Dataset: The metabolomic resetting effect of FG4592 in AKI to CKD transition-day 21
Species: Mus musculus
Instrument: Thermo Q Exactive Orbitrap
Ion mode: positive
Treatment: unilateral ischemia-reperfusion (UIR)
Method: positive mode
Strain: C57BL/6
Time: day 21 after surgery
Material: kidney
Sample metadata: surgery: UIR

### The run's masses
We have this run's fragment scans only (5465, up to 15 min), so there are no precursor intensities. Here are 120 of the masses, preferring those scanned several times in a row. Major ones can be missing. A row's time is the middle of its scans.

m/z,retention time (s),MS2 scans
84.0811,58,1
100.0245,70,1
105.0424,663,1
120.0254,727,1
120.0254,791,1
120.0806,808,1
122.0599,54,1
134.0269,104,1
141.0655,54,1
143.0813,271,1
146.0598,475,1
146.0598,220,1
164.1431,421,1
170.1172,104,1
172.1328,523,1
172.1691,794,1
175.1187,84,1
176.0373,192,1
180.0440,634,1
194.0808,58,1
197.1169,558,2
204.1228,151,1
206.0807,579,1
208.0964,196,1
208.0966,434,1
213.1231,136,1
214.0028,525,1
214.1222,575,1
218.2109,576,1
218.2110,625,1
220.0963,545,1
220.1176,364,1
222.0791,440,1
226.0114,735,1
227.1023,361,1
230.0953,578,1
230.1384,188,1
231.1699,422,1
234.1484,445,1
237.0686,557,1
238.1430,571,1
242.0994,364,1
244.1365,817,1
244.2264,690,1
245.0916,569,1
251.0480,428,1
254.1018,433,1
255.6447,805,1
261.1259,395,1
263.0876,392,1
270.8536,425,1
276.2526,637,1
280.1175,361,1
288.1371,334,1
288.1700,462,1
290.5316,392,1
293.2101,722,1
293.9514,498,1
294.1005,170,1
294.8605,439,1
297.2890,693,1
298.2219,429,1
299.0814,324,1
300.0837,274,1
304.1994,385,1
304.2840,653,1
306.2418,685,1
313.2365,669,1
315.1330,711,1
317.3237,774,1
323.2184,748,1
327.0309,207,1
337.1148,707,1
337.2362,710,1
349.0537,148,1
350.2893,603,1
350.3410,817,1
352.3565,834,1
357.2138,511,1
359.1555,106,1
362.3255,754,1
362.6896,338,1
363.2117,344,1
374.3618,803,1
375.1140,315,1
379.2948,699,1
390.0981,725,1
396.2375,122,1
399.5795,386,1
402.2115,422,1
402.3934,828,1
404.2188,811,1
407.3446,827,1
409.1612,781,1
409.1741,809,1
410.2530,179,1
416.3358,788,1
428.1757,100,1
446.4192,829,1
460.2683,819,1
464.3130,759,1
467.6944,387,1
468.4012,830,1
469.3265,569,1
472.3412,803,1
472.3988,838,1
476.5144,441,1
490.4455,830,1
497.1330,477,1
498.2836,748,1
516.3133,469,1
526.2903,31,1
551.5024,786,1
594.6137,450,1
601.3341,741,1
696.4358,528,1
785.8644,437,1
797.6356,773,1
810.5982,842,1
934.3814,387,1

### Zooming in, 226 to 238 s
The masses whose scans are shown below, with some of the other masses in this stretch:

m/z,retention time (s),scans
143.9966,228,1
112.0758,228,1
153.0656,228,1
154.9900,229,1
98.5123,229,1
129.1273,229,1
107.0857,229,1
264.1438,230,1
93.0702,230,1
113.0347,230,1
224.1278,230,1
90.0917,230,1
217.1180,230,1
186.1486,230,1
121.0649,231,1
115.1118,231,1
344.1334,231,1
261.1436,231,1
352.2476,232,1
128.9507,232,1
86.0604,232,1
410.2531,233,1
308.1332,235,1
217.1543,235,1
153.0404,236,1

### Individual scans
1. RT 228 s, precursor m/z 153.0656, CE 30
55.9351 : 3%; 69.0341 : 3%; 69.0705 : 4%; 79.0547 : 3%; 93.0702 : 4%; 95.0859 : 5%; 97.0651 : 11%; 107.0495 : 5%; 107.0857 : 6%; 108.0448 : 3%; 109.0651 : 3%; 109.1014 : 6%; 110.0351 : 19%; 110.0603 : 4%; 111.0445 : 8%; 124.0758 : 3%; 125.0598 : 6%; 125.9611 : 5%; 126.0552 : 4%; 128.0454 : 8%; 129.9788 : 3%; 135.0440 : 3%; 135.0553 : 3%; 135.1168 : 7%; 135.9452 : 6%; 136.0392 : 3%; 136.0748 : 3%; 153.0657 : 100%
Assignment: Likely formula C7H8N2O2 ([M+H]+, ion C7H9N2O2+). The spectrum may be mixed.

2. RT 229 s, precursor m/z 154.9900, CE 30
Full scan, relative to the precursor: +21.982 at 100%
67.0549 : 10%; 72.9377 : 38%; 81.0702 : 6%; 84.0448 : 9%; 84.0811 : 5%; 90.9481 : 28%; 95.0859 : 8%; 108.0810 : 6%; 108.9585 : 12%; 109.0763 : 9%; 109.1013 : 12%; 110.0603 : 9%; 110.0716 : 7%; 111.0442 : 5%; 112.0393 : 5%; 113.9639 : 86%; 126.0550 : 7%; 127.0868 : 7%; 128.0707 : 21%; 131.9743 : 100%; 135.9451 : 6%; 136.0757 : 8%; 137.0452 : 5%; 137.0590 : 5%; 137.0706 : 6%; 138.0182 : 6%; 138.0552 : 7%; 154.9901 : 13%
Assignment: Likely inorganic or metal-containing ion. Confidence 0.80.

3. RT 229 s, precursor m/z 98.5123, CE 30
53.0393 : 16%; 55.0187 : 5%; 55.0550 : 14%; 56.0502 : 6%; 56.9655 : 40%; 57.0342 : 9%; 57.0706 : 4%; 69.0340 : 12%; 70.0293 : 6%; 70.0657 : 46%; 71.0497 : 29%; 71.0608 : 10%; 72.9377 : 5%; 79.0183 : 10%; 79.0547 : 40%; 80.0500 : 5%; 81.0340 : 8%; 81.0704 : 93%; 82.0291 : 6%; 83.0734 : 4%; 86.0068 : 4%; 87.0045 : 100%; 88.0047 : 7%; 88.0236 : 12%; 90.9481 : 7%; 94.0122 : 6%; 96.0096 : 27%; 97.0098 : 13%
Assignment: No formula scored well. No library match. The spectrum may be mixed.

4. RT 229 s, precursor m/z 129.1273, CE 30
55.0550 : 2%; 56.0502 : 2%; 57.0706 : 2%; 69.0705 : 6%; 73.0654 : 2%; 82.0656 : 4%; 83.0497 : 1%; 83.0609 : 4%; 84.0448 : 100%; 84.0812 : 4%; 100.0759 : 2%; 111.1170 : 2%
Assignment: Best ion formula, uncertain: C8H17O+. This ion alone may not settle the call. Some main peaks are unassigned, so the spectrum may be mixed. The spectrum may be mixed.

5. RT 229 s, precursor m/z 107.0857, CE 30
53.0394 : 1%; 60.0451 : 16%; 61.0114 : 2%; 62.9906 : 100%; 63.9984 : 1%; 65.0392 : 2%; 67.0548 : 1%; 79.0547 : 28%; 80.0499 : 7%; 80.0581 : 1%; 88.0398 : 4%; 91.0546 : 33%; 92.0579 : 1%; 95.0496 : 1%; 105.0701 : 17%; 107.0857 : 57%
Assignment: The ion is C8H11+. The spectrum may be mixed.

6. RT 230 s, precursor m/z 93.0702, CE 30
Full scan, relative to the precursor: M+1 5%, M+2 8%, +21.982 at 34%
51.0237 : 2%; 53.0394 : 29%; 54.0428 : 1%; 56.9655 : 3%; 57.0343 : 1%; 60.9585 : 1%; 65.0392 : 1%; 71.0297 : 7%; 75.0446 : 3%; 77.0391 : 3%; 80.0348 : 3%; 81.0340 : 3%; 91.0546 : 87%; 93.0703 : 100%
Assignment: The ion is C7H9+.

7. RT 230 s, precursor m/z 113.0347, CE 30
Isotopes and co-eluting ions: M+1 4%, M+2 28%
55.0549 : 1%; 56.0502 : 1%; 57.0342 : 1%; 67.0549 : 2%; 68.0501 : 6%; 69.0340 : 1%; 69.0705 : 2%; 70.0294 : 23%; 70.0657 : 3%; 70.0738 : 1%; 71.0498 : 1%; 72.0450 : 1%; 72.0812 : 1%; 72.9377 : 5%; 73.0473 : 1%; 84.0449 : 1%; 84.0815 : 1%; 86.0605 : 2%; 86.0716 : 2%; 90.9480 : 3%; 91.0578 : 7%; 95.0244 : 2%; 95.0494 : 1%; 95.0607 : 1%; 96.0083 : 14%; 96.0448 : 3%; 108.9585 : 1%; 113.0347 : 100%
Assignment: Tentatively Uracil, O=c1cc[nH]c(=O)[nH]1 (C4H4N2O2, [M+H]+). Confidence 0.56.
Assigned peaks:
m/z 70.0294 C3H4NO+ (HNCO lost)
m/z 95.0244 C4H3N2O+ (H2O lost)
m/z 96.0083 C4H2NO2+ (NH3 lost)
m/z 113.0347 C4H5N2O2+ precursor
Ranked candidates for C4H4N2O2 [M+H]+:
Uracil, O=c1cc[nH]c(=O)[nH]1 (0.56)
something else (0.44)

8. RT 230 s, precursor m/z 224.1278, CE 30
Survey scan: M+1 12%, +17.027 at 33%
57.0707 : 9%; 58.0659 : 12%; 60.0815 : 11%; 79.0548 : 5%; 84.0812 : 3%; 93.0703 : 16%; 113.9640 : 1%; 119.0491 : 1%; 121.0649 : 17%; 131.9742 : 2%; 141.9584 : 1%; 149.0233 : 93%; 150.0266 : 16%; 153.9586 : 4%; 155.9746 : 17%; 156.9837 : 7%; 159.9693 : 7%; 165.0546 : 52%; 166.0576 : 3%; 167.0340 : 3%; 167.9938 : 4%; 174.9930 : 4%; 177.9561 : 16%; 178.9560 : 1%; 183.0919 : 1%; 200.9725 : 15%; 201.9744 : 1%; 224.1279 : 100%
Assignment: Best ion formula, uncertain: C12H18NO3+.

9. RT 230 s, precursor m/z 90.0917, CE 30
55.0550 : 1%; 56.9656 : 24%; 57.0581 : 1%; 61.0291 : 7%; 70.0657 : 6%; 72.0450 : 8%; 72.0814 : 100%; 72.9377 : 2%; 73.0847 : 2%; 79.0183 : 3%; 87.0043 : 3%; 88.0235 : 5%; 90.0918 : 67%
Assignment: Mass differences fit H2O to 72.0814. By mass alone: 72.0814 C4H10N+. No formula scored well. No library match. The spectrum may be mixed.

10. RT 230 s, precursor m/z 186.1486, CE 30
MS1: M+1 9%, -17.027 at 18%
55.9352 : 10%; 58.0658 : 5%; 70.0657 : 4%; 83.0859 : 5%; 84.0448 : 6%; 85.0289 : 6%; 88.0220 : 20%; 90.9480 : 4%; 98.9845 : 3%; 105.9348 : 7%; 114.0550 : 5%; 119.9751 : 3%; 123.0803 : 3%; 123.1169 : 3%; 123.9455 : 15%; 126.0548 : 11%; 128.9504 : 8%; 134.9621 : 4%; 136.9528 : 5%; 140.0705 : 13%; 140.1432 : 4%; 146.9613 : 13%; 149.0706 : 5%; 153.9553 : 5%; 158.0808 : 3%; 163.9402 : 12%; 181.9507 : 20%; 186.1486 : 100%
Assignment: Best ion formula, uncertain: C10H20NO2+.

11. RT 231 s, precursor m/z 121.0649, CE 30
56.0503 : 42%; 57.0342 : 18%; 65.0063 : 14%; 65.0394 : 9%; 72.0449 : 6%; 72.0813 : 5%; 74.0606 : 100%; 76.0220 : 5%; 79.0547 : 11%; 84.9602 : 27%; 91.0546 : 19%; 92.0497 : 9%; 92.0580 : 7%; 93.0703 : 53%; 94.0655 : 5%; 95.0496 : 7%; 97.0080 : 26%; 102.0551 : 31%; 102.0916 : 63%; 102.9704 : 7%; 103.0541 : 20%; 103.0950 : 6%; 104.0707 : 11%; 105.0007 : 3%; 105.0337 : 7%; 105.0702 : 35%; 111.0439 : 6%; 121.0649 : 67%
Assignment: Best ion formula, uncertain: C8H9O+. The call may need more than this one scan. The spectrum may be mixed.

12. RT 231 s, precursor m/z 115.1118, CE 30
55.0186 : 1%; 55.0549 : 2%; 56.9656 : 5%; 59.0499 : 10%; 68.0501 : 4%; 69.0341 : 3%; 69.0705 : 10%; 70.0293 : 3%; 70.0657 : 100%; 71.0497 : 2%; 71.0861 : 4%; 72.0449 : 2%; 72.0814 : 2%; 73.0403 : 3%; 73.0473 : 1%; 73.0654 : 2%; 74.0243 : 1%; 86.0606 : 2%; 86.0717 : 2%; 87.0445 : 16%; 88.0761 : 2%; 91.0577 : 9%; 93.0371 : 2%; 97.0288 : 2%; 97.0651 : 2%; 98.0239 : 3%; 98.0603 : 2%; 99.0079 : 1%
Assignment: By mass alone: 70.0657 C4H8N+, 69.0705 C5H9+. Often a marker: 70.0657 (proline immonium); isomers are possible. No formula scored well. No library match. The spectrum may be mixed.

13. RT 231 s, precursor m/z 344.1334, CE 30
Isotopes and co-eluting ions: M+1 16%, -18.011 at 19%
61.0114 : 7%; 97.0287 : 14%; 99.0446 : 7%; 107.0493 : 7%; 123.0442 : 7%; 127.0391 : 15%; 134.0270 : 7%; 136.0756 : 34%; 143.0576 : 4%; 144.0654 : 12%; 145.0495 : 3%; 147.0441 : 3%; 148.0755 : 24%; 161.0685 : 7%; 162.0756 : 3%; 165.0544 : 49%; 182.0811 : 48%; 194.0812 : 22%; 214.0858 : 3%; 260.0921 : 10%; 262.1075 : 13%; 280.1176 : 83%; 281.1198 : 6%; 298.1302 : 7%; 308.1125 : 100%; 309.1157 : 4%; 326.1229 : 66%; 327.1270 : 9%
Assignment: Likely formula C15H21NO8 ([M+H]+, ion C15H22NO8+). Confidence 0.96.
Assigned peaks:
m/z 97.0287 C5H5O2+
m/z 99.0446 C5H7O2+
m/z 107.0493 C7H7O+
m/z 123.0442 C7H7O2+
m/z 127.0391 C6H7O3+
m/z 136.0756 C8H10NO+
m/z 144.0654 C6H10NO3+
m/z 148.0755 C9H10NO+ (C6H12O7 lost)
m/z 165.0544 C9H9O3+ (C6H13NO5 lost)
m/z 182.0811 C9H12NO3+ (C6H10O5 lost)
m/z 194.0812 C10H12NO3+ (C5H10O5 lost)
m/z 260.0921 C14H14NO4+
m/z 262.1075 C14H16NO4+
m/z 280.1176 C14H18NO5+ (CH2O2 + H2O lost)
m/z 308.1125 C15H18NO6+ (2 H2O lost)
m/z 326.1229 C15H20NO7+ (H2O lost)
Ranked candidates for C15H21NO8 [M+H]+:
N-(1-deoxy-fructopyranos-1-yl)-tyrosine betaine, O=C(O)C(Cc1ccc(O)cc1)NCC1(O)OCC(O)C(O)C1O (0.18)
N-Fructosyl tyrosine, O=C(O)C(Cc1ccc(O)cc1)NCC1(O)OC(CO)C(O)C1O (0.17)
O=C(O)C(Cc1ccc(O)cc1)NCC(=O)C(O)C(O)C(O)CO (0.03)
something else (0.62)

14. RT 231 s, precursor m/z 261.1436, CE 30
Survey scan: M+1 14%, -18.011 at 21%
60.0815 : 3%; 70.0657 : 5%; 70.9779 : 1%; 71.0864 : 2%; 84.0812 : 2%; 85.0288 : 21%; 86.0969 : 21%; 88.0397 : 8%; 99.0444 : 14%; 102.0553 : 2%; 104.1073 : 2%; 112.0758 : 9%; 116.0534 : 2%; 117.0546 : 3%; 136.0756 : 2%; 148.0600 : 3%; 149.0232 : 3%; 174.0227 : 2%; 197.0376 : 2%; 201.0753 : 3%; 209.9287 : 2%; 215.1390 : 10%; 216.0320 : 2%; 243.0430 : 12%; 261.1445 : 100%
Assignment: Best ion formula, uncertain: C11H21N2O5+. The call may need more than this one scan. Confidence 0.66.
Assigned peaks:
m/z 60.0815 C3H10N+
m/z 70.0657 C4H8N+ (C7H13NO5 lost)
m/z 71.0864 C5H11+ (C6H10N2O5 lost)
m/z 84.0812 C5H10N+ (C6H11NO5 lost)
m/z 85.0288 C4H5O2+ (C7H16N2O3 lost)
m/z 86.0969 C5H12N+ (C6H9NO5 lost)
m/z 88.0397 C3H6NO2+ (C8H15NO3 lost)
m/z 99.0444 C5H7O2+ (C6H14N2O3 lost)
m/z 102.0553 C4H8NO2+ (C7H13NO3 lost)
m/z 104.1073 C5H14NO+ (C6H7NO4 lost)
m/z 112.0758 C6H10NO+ (C5H11NO4 lost)
m/z 117.0546 C5H9O3+ (C6H12N2O2 lost)
m/z 136.0756 C8H10NO+
m/z 148.0600 C5H10NO4+ (C6H11NO lost)
m/z 201.0753 C9H13O5+ (C2H8N2 lost)
m/z 215.1390 C10H19N2O3+ (CH2O2 lost)
m/z 261.1445 C11H21N2O5+ precursor

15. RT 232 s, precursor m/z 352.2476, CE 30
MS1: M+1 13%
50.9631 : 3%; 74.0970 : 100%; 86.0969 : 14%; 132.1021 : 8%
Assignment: Best ion formula, uncertain: C20H34NO4+. Confidence 0.88.
Assigned peaks:
m/z 74.0970 C4H12N+
m/z 86.0969 C5H12N+
m/z 132.1021 C6H14NO2+
Ranked candidates for C20H33NO4 [M+H]+:
CCN(CC)CC(C)C(C)OC(=O)c1ccc(OCC(C)(C)O)cc1 (in silico) (0.13)
4-(diethylamino)-1-(2,4,6-triethoxyphenyl)butan-1-one, CCOc1cc(OCC)c(C(=O)CCCN(CC)CC)c(OCC)c1 (0.04)
CCN(CC)CC(C)C(C)OC(=O)c1ccc(OCC(C)CO)cc1 (in silico) (0.04)
something else (0.79)

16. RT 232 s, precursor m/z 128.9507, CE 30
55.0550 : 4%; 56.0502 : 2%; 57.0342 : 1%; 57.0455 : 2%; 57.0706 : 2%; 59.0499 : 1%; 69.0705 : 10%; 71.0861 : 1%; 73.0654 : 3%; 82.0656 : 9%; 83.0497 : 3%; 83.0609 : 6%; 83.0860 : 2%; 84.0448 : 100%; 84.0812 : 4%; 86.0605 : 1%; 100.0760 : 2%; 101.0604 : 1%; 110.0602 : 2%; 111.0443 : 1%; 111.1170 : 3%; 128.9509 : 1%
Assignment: No formula scored well. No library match. The spectrum may be mixed.

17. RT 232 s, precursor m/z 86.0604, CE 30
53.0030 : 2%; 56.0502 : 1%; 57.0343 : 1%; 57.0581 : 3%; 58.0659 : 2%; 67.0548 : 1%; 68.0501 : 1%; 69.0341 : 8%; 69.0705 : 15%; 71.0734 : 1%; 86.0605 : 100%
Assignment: Mass differences fit NH3 to 69.0341. By mass alone: 69.0341 C4H5O+, 68.0501 C4H6N+. No formula scored well. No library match. The spectrum may be mixed.

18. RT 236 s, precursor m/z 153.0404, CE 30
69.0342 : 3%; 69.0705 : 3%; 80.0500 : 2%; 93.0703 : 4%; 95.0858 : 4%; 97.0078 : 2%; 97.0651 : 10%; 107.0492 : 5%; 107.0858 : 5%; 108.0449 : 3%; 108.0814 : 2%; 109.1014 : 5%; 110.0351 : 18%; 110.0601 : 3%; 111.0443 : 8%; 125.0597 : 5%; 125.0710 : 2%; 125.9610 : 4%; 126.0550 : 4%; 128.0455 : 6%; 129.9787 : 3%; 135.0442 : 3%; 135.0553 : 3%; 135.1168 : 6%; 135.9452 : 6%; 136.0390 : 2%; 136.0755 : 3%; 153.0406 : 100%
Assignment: Best ion formula, uncertain: C5H5N4O2+. The spectrum may be mixed.

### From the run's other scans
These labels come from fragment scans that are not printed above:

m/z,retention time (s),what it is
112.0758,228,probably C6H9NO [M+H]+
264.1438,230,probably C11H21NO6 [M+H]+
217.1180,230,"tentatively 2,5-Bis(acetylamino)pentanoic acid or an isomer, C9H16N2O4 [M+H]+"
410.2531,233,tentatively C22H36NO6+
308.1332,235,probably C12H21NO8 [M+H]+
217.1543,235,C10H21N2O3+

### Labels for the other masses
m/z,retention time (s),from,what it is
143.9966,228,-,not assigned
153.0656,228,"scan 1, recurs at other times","probably C7H8N2O2 [M+H]+ (the spectrum may be mixed) (perhaps background, or a peak's tail)"
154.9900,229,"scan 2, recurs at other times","probably an inorganic or metal-containing ion (perhaps background, or a peak's tail)"
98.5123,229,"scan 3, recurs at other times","not assigned (perhaps background, or a peak's tail)"
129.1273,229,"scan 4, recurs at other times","tentatively C8H17O+ (the spectrum may be mixed) (perhaps background, or a peak's tail)"
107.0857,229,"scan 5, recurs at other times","probably C8H11+ (the spectrum may be mixed) (perhaps background, or a peak's tail)"
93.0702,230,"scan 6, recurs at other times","probably C7H9+ (perhaps background, or a peak's tail)"
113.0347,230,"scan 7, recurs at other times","tentatively Uracil, C4H4N2O2 [M+H]+ (perhaps background, or a peak's tail)"
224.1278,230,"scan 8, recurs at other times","tentatively C12H18NO3+ (perhaps background, or a peak's tail)"
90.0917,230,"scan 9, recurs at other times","not assigned (perhaps background, or a peak's tail)"
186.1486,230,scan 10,tentatively C10H20NO2+
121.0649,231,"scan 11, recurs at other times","tentatively C8H9O+ (the spectrum may be mixed) (perhaps background, or a peak's tail)"
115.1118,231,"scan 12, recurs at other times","not assigned (perhaps background, or a peak's tail)"
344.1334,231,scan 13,probably C15H21NO8 [M+H]+
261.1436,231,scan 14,tentatively C11H21N2O5+
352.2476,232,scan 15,tentatively C20H34NO4+
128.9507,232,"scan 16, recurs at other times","not assigned (perhaps background, or a peak's tail)"
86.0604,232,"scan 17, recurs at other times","not assigned (perhaps background, or a peak's tail)"
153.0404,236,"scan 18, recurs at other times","tentatively C5H5N4O2+ (the spectrum may be mixed) (perhaps background, or a peak's tail)"